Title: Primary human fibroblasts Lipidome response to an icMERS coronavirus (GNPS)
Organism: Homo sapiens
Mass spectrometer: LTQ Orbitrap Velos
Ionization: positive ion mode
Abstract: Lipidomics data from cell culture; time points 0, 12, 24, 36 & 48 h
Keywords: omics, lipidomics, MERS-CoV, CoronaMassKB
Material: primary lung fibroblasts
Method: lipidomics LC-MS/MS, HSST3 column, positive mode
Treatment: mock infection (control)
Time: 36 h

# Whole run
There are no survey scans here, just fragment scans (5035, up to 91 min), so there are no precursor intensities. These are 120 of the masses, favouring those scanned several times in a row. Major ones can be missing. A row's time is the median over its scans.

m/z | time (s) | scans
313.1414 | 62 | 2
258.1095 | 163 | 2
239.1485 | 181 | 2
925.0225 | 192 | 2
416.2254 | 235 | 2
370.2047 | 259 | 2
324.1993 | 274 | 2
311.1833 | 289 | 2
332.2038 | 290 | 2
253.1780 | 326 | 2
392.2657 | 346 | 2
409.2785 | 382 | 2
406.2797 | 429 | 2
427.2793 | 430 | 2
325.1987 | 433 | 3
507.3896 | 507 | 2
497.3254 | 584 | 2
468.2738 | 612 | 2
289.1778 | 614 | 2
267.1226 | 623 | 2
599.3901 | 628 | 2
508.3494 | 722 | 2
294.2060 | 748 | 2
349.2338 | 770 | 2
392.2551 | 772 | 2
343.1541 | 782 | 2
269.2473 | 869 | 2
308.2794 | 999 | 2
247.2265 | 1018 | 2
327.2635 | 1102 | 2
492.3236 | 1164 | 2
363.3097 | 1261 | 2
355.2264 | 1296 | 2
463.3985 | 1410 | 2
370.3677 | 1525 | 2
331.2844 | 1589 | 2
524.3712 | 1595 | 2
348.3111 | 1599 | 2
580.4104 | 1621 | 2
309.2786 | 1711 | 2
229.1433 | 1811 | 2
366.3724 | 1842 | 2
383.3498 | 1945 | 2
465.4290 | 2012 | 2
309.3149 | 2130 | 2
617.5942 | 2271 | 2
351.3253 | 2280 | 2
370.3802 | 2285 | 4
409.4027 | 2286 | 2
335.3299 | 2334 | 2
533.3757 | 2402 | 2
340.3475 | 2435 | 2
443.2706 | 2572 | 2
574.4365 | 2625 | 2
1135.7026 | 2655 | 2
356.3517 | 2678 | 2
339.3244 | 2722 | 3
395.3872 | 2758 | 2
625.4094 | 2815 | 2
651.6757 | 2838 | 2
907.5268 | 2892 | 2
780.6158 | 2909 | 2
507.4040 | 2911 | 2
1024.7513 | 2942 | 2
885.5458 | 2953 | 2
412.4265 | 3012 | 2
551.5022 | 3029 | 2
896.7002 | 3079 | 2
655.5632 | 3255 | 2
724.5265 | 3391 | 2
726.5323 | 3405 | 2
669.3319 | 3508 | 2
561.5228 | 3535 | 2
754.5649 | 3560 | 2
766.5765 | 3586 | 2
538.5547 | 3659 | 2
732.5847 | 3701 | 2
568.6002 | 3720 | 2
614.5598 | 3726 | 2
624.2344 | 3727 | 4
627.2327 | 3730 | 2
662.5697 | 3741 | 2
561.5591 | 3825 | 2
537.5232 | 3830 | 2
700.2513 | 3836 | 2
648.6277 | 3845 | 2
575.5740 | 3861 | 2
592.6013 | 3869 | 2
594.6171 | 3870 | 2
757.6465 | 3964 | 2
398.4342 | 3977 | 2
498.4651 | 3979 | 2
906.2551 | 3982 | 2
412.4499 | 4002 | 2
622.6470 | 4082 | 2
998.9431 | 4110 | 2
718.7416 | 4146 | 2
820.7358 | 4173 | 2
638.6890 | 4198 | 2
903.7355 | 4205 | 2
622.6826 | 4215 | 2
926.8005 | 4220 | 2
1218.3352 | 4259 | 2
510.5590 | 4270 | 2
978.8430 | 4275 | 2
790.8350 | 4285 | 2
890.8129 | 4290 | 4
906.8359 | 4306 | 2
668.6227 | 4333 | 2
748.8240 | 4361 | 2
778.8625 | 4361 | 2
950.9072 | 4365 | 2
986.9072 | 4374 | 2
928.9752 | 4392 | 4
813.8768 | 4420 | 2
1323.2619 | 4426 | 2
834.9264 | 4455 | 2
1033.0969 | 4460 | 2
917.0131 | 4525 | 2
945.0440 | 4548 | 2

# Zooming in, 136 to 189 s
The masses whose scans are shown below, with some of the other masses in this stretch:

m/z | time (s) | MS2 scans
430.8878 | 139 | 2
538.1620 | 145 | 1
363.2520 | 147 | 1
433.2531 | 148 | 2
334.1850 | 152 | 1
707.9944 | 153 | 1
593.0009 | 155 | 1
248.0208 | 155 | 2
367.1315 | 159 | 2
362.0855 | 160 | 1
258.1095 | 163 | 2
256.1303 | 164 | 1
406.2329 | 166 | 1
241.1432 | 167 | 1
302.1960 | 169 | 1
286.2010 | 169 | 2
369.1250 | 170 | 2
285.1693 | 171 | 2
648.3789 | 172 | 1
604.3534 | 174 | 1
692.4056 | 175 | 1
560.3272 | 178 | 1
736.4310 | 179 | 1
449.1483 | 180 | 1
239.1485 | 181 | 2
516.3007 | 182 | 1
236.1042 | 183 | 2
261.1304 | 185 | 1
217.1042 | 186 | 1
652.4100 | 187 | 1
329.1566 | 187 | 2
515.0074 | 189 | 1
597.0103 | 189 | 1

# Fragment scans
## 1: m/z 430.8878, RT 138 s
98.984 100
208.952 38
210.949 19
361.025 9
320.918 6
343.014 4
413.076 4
Reads as inorganic or metal-containing ion.

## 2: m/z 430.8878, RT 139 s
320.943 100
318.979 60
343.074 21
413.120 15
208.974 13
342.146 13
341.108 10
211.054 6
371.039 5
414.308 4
Reads as inorganic or metal-containing ion. A better scan would help confirm this.

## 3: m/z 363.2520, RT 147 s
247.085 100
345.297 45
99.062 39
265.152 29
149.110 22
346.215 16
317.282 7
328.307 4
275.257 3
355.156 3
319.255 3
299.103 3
Ion formula probably C22H35O4+. A better scan would help confirm this. Much of the strong signal is not assigned to this ion.

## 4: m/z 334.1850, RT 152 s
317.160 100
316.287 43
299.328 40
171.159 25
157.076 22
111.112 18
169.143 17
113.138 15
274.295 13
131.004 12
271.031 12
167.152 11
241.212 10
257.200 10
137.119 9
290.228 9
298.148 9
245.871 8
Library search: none. No formula scored well. Neutral losses: NH3 to 317.160. By mass alone: 171.159 C8H19N4+, 157.076 C10H9N2+.

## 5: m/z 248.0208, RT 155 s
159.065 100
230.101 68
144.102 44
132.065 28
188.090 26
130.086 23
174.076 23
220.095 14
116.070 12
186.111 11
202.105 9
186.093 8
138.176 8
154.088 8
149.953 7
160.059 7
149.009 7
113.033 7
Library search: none. No formula scored well.

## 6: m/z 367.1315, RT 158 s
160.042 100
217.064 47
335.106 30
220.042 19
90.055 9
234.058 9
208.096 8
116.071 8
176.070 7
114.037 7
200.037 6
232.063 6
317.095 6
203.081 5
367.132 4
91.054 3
Likely formula C17H22N2O5S ([M+H]+, ion C17H23N2O5S+).
Peak assignments: 90.055 = C3H8NO2+ | 114.037 = C5H8NS+ | 116.071 = C5H10NO2+ | 160.042 = C6H10NO2S+ | 176.070 = C10H10NO2+ | 200.037 = C8H10NO3S+ | 203.081 = C11H11N2O2+ | 208.096 = C11H14NO3+ | 220.042 = C11H10NO2S+ | 232.063 = C9H14NO4S+ | 234.058 = C12H12NO2S+ | 317.095 = C16H17N2O3S+ | 335.106 = C16H19N2O4S+ | 367.132 = precursor
Candidates for C17H22N2O5S [M+H]+, with the chance of each: 0.62 COC(=O)C(NC(=O)Cc1ccccc1)C1NC(C(=O)O)C(C)(C)S1 | 0.38 none of these

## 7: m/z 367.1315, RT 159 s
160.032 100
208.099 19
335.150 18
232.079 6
Ion formula C17H23N2O5S+; adduct and structure open. A better scan would help confirm this.

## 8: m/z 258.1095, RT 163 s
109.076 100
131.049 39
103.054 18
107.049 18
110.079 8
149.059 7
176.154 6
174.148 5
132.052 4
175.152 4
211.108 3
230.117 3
Ion formula probably C8H21NO6P+. A better scan would help confirm this.

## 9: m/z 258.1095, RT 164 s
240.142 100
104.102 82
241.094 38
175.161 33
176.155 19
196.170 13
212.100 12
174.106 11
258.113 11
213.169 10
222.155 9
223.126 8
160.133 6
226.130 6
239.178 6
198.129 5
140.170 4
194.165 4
Ion formula probably C8H21NO6P+. Much of the strong signal is not assigned to this ion.

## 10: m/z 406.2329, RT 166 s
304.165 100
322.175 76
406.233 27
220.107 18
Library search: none. Candidate ion formulas, none certain: C21H32N3O5+, score 0.55. Top candidate: [M+H]+ of C21H31N3O5. Assuming C21H32N3O5+: fragment formulas: 322.175 C16H24N3O4+, 304.165 C16H22N3O3+, 220.107 C11H14N3O2+.

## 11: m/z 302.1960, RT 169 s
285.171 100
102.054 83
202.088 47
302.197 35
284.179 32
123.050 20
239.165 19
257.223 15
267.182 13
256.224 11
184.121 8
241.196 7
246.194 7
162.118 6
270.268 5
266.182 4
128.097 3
Ion formula probably C15H28NO5+.

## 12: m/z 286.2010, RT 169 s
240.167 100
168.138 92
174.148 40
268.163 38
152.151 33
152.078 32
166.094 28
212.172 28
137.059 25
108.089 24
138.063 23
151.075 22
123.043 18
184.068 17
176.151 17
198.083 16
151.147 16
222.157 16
Ion formula probably C15H28NO4+. A better scan would help confirm this.

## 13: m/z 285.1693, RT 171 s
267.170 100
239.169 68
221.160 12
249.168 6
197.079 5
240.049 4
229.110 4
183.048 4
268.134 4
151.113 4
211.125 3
Ion formula C15H25O5+; adduct and structure open. A better scan would help confirm this. Much of the strong signal is not assigned to this ion.

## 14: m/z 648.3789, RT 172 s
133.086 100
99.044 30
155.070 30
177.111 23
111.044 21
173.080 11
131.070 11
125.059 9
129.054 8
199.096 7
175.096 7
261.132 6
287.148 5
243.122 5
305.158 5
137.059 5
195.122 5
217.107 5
Likely formula C28H54O15 ([M+NH4]+, ion C28H58NO15+).
Peak assignments: 99.044 = C5H7O2+ | 111.044 = C6H7O2+ | 125.059 = C7H9O2+ | 129.054 = C6H9O3+ | 131.070 = C6H11O3+ | 133.086 = C6H13O3+ | 137.059 = C8H9O2+ | 155.070 = C8H11O3+ | 173.080 = C8H13O4+ | 175.096 = C8H15O4+ | 177.111 = C8H17O4+ | 195.122 = C8H19O5+ | 199.096 = C10H15O4+ | 217.107 = C10H17O5+ | 243.122 = C12H19O5+ | 261.132 = C12H21O6+ | 287.148 = C14H23O6+ | 305.158 = C14H25O7+

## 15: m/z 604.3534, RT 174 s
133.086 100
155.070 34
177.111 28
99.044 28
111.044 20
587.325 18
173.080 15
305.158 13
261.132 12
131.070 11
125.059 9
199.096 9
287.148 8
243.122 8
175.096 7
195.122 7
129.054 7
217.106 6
Likely formula C26H50O14 ([M+NH4]+, ion C26H54NO14+).
Peak assignments: 99.044 = C5H7O2+ | 111.044 = C6H7O2+ | 125.059 = C7H9O2+ | 129.054 = C6H9O3+ | 131.070 = C6H11O3+ | 133.086 = C6H13O3+ | 155.070 = C8H11O3+ | 173.080 = C8H13O4+ | 175.096 = C8H15O4+ | 177.111 = C8H17O4+ | 195.122 = C8H19O5+ | 199.096 = C10H15O4+ | 217.106 = C10H17O5+ | 243.122 = C12H19O5+ | 261.132 = C12H21O6+ | 287.148 = C14H23O6+ | 305.158 = C14H25O7+ | 587.325 = C26H51O14+

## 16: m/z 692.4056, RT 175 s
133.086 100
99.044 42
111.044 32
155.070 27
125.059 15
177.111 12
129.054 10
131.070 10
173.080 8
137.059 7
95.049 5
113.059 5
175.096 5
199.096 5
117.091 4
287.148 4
Ion formula probably C30H62NO16+.
Peak assignments: 95.049 = C6H7O+ | 99.044 = C5H7O2+ | 111.044 = C6H7O2+ | 113.059 = C6H9O2+ | 117.091 = C6H13O2+ | 125.059 = C7H9O2+ | 129.054 = C6H9O3+ | 131.070 = C6H11O3+ | 133.086 = C6H13O3+ | 137.059 = C8H9O2+ | 155.070 = C8H11O3+ | 173.080 = C8H13O4+ | 175.096 = C8H15O4+ | 177.111 = C8H17O4+ | 199.096 = C10H15O4+

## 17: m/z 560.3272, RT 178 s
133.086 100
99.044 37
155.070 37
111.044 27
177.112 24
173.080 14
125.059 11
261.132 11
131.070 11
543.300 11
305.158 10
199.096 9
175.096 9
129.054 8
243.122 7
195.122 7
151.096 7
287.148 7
Likely formula C24H46O13 ([M+NH4]+, ion C24H50NO13+).
Peak assignments: 99.044 = C5H7O2+ | 111.044 = C6H7O2+ | 125.059 = C7H9O2+ | 129.054 = C6H9O3+ | 131.070 = C6H11O3+ | 133.086 = C6H13O3+ | 151.096 = C6H15O4+ | 155.070 = C8H11O3+ | 173.080 = C8H13O4+ | 175.096 = C8H15O4+ | 177.112 = C8H17O4+ | 195.122 = C8H19O5+ | 199.096 = C10H15O4+ | 243.122 = C12H19O5+ | 261.132 = C12H21O6+ | 287.148 = C14H23O6+ | 305.158 = C14H25O7+ | 543.300 = C24H47O13+

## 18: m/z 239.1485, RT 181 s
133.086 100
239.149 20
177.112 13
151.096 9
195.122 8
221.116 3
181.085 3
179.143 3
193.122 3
[M+H]+ of C10H22O6, probably pentaethylene glycol, OCCOCCOCCOCCOCCO.
Peak assignments: 133.086 = C6H13O3+ (piece *CCOCCOCCO) | 151.096 = C6H15O4+ (piece *OCCOCCOCCO) | 177.112 = C8H17O4+ (piece *CCOCCOCCOCCO) | 195.122 = C8H19O5+ | 239.149 = precursor
Candidates for C10H22O6 [M+H]+, with the chance of each: 0.89 pentaethylene glycol, OCCOCCOCCOCCOCCO | 0.11 none of these

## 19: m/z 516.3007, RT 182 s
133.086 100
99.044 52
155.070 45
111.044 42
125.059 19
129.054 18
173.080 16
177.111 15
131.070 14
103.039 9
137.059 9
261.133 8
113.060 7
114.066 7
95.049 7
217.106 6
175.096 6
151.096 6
Likely formula C22H42O12 ([M+NH4]+, ion C22H46NO12+).
Peak assignments: 95.049 = C6H7O+ | 99.044 = C5H7O2+ | 103.039 = C4H7O3+ | 111.044 = C6H7O2+ | 113.060 = C6H9O2+ | 125.059 = C7H9O2+ | 129.054 = C6H9O3+ | 131.070 = C6H11O3+ | 133.086 = C6H13O3+ | 137.059 = C8H9O2+ | 151.096 = C6H15O4+ | 155.070 = C8H11O3+ | 173.080 = C8H13O4+ | 175.096 = C8H15O4+ | 177.111 = C8H17O4+ | 217.106 = C10H17O5+ | 261.133 = C12H21O6+
Candidates for C22H42O12 [M+NH4]+, with the chance of each: 0.11 OCCOCCOCCOCCOC1COC2C(OCCOCCOCCOCCO)COC12 | 0.05 O=C(CCCCC(=O)OCCOCCOCCOCCO)OCCOCCOCCOCCO | 0.84 none of these

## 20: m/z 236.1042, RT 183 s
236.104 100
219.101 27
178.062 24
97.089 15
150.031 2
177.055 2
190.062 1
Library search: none. Candidate ion formulas, none certain: C9H19NO4P+, score 0.17; C14H15NNaO+, score 0.10.

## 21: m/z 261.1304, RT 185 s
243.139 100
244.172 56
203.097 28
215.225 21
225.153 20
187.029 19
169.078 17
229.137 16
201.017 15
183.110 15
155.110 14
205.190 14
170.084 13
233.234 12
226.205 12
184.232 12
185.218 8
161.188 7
Elutes with scan 18, and the two masses fit one molecule, C10H22O6, as [M+H]+ there and [M+Na]+ here. The ion is then C10H22NaO6+.

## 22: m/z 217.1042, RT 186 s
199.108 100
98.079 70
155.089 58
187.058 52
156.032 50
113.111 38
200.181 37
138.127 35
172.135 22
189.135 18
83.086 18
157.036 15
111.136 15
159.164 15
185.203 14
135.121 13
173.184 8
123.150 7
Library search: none. No formula scored well.

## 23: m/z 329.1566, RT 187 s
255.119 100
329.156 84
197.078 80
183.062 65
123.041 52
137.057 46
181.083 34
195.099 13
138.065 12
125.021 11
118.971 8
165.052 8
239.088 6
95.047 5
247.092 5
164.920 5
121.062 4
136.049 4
Likely formula C14H26O7 ([M+Na]+, ion C14H26NaO7+).
Peak assignments: 95.047 = C4H8NaO+ | 123.041 = C5H8NaO2+ | 125.021 = C4H6NaO3+ | 137.057 = C6H10NaO2+ | 165.052 = C7H10NaO3+ | 181.083 = C8H14NaO3+ | 183.062 = C7H12NaO4+ | 195.099 = C9H16NaO3+ | 197.078 = C8H14NaO4+ | 239.088 = C10H16NaO5+ | 255.119 = C11H20NaO5+ | 329.156 = precursor

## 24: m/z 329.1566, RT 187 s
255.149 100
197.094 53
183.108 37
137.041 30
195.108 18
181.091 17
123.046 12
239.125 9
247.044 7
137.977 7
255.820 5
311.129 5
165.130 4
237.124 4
Ion formula probably C14H26NaO7+. A better scan would help confirm this. Much of the strong signal is not assigned to this ion.

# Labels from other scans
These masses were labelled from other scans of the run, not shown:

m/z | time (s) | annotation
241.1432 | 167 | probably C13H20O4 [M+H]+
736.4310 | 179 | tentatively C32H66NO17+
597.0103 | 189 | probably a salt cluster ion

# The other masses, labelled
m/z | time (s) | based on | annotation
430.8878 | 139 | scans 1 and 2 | probably an inorganic or metal-containing ion
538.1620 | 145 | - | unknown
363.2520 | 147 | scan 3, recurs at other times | tentatively C22H35O4+ (the spectrum may be mixed) (perhaps background, or a peak's tail)
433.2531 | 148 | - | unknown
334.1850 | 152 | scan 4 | unknown
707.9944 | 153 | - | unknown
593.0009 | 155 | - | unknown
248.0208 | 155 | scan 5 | unknown
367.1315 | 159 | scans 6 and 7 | probably C17H22N2O5S [M+H]+
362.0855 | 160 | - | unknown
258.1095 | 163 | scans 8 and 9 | tentatively C8H21NO6P+
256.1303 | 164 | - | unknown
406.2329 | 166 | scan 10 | unknown
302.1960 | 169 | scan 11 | tentatively C15H28NO5+
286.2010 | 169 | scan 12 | tentatively C15H28NO4+
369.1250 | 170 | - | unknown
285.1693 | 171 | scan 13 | probably C15H25O5+ (the spectrum may be mixed)
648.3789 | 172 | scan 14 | probably C28H54O15 [M+NH4]+
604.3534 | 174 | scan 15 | probably C26H50O14 [M+NH4]+
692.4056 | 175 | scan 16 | tentatively C30H62NO16+
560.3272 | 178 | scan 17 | probably C24H46O13 [M+NH4]+
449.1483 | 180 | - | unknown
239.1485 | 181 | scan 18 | likely pentaethylene glycol, C10H22O6 [M+H]+, usually a lab contaminant
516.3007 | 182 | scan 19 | probably C22H42O12 [M+NH4]+
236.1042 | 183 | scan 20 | unknown
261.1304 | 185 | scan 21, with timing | probably [M+Na]+ of the molecule that gives 239.1485 (likely pentaethylene glycol), usually a lab contaminant
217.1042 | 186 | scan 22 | unknown
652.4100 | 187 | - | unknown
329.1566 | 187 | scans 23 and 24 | probably C14H26O7 [M+Na]+
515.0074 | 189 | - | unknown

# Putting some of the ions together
- At 181 s, 2 masses probably come from one molecule, likely pentaethylene glycol (C10H22O6), usually a lab contaminant: 239.1485 [M+H]+ and 261.1304 [M+Na]+.